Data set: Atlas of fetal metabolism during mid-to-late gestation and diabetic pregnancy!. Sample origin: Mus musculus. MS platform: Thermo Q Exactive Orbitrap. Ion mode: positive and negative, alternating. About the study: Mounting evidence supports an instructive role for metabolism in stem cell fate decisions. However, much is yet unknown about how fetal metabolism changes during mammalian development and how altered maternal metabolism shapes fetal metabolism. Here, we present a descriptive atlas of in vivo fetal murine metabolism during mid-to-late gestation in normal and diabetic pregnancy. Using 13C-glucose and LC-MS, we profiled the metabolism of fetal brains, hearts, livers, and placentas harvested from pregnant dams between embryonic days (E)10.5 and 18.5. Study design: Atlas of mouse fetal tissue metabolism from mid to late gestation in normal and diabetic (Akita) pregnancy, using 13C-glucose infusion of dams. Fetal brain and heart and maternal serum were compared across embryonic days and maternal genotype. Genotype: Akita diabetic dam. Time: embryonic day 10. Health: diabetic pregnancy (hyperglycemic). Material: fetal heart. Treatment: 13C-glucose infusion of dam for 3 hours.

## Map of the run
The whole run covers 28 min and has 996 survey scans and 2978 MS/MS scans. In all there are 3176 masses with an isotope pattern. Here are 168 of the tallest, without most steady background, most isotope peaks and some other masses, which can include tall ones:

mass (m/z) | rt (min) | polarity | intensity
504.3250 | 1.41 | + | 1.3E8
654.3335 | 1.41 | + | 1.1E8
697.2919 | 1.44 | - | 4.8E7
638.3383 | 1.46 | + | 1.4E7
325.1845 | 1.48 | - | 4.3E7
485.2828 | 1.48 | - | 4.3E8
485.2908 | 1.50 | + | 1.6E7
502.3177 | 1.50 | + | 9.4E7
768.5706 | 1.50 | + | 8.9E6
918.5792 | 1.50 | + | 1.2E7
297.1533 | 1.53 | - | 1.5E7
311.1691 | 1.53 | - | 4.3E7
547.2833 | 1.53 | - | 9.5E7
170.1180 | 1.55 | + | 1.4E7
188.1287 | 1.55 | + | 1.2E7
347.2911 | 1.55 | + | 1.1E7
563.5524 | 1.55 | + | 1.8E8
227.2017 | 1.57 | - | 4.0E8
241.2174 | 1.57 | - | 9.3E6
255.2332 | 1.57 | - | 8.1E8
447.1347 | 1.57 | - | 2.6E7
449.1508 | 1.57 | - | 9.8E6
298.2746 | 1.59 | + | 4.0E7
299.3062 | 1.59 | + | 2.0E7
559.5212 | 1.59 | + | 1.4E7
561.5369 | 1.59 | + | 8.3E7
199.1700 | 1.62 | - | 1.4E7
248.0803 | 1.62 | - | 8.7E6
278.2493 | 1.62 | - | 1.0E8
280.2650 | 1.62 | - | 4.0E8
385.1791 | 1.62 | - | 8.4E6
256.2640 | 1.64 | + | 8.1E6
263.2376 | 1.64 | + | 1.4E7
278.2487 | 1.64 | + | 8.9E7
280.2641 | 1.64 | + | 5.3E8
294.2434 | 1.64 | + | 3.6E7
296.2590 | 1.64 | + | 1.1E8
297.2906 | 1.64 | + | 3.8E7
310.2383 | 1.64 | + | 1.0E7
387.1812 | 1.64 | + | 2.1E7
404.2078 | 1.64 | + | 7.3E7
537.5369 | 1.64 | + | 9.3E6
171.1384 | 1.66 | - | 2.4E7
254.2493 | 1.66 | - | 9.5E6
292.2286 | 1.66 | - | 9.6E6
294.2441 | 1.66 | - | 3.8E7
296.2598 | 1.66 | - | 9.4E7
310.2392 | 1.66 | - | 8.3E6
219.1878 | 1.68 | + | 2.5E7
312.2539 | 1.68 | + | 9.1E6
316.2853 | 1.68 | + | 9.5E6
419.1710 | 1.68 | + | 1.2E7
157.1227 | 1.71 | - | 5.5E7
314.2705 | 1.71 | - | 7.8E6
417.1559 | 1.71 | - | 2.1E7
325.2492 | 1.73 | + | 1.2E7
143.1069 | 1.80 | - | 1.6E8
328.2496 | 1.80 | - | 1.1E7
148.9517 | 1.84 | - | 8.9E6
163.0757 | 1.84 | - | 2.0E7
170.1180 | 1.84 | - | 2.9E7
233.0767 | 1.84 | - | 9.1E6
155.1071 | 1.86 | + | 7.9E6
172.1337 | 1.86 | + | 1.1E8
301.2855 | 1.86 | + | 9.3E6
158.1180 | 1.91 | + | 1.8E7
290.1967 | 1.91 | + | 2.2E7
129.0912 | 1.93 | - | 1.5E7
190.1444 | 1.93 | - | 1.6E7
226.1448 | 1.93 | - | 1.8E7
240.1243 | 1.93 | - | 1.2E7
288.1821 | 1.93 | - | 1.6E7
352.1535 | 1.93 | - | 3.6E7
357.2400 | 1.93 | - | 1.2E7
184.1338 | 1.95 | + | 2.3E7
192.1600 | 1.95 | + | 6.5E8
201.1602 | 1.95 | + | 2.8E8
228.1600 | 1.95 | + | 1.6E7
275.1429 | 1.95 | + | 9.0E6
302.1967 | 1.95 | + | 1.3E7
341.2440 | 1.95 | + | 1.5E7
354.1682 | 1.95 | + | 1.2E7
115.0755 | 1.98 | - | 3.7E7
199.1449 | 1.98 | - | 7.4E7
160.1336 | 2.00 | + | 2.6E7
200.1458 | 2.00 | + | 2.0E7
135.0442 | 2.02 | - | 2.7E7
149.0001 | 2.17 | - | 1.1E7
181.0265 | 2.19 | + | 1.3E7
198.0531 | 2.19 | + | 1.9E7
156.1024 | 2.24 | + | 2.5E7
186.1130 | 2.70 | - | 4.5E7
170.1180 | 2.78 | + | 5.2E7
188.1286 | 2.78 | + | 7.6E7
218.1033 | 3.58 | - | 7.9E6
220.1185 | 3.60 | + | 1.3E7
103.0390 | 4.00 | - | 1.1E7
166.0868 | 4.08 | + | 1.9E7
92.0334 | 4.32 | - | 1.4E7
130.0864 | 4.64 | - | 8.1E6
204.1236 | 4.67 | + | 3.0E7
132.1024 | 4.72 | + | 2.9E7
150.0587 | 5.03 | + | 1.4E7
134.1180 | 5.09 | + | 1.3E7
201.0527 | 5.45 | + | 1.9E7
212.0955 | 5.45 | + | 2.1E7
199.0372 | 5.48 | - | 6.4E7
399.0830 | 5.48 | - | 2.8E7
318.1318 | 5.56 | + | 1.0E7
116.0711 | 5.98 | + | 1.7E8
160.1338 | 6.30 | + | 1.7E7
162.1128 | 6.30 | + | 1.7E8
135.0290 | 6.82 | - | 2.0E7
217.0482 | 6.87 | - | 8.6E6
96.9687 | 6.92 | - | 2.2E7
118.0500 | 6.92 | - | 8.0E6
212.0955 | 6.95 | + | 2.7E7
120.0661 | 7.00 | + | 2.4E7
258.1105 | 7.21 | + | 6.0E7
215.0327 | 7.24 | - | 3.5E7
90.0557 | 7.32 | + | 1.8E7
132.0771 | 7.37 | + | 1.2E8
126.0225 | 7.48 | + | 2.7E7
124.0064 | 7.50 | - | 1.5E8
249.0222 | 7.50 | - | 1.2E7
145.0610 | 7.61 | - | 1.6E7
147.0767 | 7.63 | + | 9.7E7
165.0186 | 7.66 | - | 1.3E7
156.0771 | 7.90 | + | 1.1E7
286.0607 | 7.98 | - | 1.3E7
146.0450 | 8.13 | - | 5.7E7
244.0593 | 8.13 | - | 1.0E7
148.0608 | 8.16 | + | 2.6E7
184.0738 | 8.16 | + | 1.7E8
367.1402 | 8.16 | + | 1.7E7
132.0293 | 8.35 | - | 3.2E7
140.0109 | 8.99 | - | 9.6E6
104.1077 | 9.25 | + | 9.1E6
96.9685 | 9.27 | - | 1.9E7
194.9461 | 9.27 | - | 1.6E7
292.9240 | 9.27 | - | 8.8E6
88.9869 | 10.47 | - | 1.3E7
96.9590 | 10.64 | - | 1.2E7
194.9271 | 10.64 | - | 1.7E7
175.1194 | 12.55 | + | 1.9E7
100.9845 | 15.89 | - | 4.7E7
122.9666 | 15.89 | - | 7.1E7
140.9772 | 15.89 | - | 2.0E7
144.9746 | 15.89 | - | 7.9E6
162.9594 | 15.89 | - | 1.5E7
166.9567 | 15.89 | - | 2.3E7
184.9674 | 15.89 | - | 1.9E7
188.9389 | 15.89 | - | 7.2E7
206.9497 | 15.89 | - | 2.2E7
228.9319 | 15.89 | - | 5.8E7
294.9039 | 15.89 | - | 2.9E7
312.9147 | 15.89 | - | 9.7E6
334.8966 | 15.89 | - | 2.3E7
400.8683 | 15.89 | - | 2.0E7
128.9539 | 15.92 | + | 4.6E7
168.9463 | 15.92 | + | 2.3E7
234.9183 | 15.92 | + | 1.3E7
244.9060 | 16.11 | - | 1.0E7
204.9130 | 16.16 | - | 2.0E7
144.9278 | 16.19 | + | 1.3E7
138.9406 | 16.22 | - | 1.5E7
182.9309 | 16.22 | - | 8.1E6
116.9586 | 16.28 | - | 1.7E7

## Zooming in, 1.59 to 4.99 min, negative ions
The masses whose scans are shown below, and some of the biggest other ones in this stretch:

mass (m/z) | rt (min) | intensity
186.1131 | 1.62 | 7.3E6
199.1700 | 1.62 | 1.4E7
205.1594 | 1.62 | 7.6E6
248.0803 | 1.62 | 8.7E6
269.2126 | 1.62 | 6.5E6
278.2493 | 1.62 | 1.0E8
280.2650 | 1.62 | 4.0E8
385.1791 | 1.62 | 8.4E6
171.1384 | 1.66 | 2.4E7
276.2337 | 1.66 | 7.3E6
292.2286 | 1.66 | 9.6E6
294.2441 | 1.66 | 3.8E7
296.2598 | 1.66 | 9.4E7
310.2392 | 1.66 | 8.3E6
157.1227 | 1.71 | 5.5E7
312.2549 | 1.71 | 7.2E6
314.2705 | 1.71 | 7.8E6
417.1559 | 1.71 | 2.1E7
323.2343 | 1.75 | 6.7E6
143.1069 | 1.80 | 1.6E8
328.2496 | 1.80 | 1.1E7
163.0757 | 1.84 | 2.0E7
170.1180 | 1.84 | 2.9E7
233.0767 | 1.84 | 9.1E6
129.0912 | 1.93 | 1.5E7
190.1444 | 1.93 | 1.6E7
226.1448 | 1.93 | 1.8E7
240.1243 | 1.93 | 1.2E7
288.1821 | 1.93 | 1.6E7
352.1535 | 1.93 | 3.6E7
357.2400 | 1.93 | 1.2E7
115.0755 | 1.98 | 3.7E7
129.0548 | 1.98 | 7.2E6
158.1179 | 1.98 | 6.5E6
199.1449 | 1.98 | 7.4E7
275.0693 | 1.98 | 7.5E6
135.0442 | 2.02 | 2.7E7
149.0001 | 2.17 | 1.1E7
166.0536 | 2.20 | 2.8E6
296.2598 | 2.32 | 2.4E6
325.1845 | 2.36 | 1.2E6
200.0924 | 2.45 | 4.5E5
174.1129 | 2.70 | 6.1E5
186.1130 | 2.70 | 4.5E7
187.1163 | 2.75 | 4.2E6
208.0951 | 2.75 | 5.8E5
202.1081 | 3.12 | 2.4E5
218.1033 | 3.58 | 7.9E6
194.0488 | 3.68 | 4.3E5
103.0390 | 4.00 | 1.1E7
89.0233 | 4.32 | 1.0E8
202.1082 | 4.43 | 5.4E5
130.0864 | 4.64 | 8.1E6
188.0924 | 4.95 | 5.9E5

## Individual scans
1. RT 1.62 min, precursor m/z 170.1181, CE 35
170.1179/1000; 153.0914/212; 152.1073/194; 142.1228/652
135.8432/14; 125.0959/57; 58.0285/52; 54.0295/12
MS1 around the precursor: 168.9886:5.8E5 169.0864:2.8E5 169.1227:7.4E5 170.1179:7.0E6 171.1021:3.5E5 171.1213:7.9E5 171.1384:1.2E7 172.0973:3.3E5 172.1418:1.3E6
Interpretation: Neutral losses: NH3 to 153.0914, H2O to 152.1073, CO to 142.1228.

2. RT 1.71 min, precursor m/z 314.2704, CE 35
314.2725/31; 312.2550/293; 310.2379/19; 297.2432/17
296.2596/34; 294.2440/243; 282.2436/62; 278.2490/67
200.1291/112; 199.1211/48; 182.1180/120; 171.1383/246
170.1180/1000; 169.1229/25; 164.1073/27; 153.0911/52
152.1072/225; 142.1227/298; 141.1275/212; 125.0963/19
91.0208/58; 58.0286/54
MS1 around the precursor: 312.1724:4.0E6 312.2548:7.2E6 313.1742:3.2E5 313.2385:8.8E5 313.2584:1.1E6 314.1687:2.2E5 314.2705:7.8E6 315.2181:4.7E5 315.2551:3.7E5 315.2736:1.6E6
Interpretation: Ion formula C18H36NO3-; adduct and structure open.

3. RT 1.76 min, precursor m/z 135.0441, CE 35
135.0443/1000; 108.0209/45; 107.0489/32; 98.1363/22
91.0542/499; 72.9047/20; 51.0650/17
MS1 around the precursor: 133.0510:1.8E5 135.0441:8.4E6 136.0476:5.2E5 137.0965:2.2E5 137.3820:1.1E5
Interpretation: Neutral losses: CO2 to 91.0542. Fragments with one fitting formula: 108.0209 C4H2N3O-.

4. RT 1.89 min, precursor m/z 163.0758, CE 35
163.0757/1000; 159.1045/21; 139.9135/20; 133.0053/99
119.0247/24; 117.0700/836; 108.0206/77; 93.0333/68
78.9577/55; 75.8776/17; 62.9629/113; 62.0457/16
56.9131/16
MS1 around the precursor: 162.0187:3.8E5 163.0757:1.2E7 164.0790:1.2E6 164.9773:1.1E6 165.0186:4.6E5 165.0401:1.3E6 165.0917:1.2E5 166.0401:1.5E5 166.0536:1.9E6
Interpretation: Neutral losses: CH2O2 to 117.0700. Fragments with one fitting formula: 108.0206 C4H2N3O-.

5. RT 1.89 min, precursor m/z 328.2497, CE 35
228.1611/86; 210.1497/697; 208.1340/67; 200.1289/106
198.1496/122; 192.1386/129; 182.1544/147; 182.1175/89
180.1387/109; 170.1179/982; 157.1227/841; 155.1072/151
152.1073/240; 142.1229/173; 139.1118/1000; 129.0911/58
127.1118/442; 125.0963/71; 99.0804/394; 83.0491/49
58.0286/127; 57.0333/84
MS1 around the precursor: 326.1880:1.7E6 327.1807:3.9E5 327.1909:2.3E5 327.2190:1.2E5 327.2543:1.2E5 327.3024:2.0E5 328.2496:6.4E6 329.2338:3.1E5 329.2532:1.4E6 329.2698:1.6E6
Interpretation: Ion formula C18H34NO4-; adduct and structure open.

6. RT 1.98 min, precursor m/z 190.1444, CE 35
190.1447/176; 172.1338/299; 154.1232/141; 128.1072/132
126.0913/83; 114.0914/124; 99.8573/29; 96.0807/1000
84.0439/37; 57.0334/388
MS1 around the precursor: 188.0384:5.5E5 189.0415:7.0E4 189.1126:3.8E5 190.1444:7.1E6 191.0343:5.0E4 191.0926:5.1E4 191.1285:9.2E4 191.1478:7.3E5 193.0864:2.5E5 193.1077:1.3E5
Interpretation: Ion formula C9H20NO3-; adduct and structure open.

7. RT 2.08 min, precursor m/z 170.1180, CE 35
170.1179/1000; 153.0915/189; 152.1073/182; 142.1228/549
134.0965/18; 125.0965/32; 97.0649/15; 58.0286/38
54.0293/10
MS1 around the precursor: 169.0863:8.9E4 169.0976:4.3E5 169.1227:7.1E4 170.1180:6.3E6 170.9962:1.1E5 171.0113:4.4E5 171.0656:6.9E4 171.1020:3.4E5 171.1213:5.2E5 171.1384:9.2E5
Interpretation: Neutral losses: NH3 to 153.0915, H2O to 152.1073, CO to 142.1228.

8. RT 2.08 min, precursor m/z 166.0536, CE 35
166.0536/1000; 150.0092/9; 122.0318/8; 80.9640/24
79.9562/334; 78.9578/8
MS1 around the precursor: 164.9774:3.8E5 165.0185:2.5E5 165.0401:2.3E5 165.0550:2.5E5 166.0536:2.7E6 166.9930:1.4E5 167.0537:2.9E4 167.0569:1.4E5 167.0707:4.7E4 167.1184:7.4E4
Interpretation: Likely inorganic or metal-containing ion. This scan alone may not settle the call.

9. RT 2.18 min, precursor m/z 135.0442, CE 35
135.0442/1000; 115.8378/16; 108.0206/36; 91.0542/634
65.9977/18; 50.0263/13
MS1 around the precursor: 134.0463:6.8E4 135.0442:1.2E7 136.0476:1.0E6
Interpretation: Neutral losses: CO2 to 91.0542. Fragments with one fitting formula: 108.0206 C4H2N3O-.

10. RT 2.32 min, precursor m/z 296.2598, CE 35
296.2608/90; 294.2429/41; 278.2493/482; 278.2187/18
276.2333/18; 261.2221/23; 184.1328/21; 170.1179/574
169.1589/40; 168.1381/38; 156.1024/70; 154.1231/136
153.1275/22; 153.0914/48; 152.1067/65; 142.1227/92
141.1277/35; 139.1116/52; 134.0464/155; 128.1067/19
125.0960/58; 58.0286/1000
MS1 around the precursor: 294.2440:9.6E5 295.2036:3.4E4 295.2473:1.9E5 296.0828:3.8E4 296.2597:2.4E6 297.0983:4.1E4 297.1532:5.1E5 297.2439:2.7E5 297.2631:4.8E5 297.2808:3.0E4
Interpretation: Ion formula C18H34NO2-; adduct and structure open.

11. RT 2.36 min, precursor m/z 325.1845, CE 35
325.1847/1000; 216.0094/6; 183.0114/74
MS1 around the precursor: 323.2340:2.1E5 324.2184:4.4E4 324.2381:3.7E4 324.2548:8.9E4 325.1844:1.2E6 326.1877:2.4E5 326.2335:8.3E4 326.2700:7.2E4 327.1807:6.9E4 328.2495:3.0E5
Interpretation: Ion formula C18H29O3S-; adduct and structure open.

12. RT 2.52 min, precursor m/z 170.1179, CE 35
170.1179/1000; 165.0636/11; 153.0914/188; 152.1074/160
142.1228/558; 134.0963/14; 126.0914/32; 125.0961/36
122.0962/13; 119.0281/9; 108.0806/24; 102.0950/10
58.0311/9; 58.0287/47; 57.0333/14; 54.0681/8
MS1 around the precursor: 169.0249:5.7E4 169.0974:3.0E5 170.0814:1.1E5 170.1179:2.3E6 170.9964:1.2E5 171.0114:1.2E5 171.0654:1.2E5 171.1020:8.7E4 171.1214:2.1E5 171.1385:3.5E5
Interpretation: Neutral losses: NH3 to 153.0914, H2O to 152.1074, CO to 142.1228.

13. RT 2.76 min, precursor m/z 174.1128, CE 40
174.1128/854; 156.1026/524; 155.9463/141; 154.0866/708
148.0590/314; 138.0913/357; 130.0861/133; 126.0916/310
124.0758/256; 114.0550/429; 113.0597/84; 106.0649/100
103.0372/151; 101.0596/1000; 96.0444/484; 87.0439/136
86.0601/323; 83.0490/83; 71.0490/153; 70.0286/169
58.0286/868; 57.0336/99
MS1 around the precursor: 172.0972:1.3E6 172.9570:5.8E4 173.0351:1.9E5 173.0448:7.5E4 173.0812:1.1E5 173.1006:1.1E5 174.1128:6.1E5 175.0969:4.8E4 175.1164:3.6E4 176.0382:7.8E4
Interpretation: Neutral losses: H2O to 156.1026, 2 H2O to 138.0913.

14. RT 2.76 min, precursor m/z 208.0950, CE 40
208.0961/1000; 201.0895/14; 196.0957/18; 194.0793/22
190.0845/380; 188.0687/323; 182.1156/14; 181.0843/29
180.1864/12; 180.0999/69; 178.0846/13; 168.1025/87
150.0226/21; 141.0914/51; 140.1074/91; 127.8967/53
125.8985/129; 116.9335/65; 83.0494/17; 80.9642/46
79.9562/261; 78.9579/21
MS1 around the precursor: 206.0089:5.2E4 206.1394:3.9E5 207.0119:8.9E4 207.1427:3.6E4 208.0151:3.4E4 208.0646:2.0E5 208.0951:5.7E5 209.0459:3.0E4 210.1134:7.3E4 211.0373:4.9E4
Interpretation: Tentative composition C9H15NNaO3-. Another ion of the same compound would help confirm this.

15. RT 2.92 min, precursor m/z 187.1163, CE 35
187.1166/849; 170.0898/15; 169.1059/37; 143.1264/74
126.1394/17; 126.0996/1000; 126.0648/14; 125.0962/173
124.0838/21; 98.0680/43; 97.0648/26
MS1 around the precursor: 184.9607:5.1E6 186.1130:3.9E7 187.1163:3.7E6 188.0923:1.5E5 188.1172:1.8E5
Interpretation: Tentative composition C9H16NO3-. The selected precursor is its M+1 isotope peak.

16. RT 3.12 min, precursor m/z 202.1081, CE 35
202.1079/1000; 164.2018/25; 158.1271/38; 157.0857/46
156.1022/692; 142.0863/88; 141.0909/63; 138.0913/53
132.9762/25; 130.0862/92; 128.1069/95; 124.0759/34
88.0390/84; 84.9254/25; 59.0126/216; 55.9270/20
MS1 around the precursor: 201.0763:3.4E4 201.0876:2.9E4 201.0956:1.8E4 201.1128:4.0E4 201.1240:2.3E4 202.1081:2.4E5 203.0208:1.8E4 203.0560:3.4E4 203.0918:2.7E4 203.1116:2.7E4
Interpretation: Neutral losses: CH2O2 to 156.1022, C2H4O2 to 142.0863, C2H2O3 to 128.1069.

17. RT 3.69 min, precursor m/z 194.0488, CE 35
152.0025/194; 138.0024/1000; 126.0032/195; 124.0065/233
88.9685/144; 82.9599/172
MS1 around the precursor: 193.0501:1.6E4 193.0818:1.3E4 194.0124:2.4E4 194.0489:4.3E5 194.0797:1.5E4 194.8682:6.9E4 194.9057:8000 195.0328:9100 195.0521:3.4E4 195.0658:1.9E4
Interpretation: Neutral losses: C3H6 to 152.0025. Tentative formulas, best first: C6H12NO4S- 0.70. If right, neutral C6H13NO4S, [M-H]-. Assuming C6H12NO4S-: fragments: 152.0025 C3H6NO4S-, 126.0032 C5H4NOS-.

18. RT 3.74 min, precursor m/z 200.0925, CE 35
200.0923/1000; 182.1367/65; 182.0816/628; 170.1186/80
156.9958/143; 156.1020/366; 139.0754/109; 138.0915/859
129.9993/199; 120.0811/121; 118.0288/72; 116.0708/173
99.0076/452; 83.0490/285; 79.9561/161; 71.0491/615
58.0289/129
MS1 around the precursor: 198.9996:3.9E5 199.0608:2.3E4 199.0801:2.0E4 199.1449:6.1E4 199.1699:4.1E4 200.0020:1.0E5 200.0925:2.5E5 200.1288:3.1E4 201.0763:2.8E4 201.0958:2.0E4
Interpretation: Neutral losses: H2O to 182.0816, CO2 to 156.1020, C5H7NO3 to 71.0491.

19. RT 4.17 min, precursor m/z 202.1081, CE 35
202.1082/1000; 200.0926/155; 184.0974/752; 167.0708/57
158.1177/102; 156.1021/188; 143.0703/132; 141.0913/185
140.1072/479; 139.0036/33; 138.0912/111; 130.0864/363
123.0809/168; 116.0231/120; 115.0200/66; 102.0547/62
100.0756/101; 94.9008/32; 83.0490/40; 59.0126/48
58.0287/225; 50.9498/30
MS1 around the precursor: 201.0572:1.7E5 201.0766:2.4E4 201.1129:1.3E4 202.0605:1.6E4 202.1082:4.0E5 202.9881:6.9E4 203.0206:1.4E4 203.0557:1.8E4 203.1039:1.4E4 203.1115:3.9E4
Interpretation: Tentative composition C9H16NO4-.

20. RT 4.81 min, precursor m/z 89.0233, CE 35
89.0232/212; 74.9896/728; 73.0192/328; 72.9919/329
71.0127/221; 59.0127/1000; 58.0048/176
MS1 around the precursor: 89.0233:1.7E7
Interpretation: Neutral losses: H2O to 71.0127, CH2O to 59.0127.

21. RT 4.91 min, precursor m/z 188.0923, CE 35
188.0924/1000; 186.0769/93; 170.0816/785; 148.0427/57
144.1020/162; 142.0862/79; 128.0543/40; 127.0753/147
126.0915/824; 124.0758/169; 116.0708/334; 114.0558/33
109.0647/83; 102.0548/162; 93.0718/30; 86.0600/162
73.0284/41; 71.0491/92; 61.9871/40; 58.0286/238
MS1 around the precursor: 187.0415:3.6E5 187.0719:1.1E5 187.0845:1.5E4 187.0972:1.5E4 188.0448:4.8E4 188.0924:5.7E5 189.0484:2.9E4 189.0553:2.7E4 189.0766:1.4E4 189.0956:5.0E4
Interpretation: Neutral losses: H2O to 170.0816, CO2 to 144.1020, CH2O2 + H2O to 124.0758.

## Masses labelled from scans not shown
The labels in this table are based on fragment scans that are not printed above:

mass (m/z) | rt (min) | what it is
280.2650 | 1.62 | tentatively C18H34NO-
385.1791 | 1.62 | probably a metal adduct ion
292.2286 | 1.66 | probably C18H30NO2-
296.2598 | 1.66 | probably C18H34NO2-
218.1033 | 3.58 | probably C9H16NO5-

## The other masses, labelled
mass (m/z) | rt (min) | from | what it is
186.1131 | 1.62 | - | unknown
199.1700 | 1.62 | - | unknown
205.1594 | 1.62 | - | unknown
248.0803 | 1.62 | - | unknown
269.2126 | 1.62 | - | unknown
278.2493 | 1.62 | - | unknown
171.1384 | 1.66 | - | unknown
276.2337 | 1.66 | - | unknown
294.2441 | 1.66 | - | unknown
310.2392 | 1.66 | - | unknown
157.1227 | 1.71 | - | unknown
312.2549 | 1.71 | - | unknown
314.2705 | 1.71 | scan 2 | probably C18H36NO3-
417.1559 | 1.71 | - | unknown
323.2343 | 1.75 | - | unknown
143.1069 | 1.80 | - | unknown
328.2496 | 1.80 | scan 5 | probably C18H34NO4-
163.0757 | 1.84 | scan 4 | unknown
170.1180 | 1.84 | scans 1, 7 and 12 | unknown
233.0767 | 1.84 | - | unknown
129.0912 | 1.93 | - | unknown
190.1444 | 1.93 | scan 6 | probably C9H20NO3-
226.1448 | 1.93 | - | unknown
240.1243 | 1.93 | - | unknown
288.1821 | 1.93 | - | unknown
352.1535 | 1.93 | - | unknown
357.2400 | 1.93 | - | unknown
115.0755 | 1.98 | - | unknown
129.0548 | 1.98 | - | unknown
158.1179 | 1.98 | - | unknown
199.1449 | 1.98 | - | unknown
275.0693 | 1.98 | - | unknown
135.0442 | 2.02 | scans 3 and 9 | unknown
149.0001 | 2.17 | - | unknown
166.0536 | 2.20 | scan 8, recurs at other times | probably an inorganic or metal-containing ion (perhaps background, or a peak's tail)
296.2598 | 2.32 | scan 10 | probably C18H34NO2-
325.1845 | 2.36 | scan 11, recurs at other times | probably C18H29O3S- (perhaps background, or a peak's tail)
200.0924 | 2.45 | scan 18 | unknown
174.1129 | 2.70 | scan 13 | unknown
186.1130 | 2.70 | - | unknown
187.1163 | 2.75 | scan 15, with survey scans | probably an isotope peak of 186.1130
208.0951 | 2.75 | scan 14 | tentatively C9H15NNaO3-
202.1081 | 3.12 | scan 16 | unknown
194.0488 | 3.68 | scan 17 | unknown
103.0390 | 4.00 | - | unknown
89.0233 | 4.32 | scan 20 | unknown
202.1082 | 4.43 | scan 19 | tentatively C9H16NO4-
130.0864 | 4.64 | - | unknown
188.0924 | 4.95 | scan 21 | unknown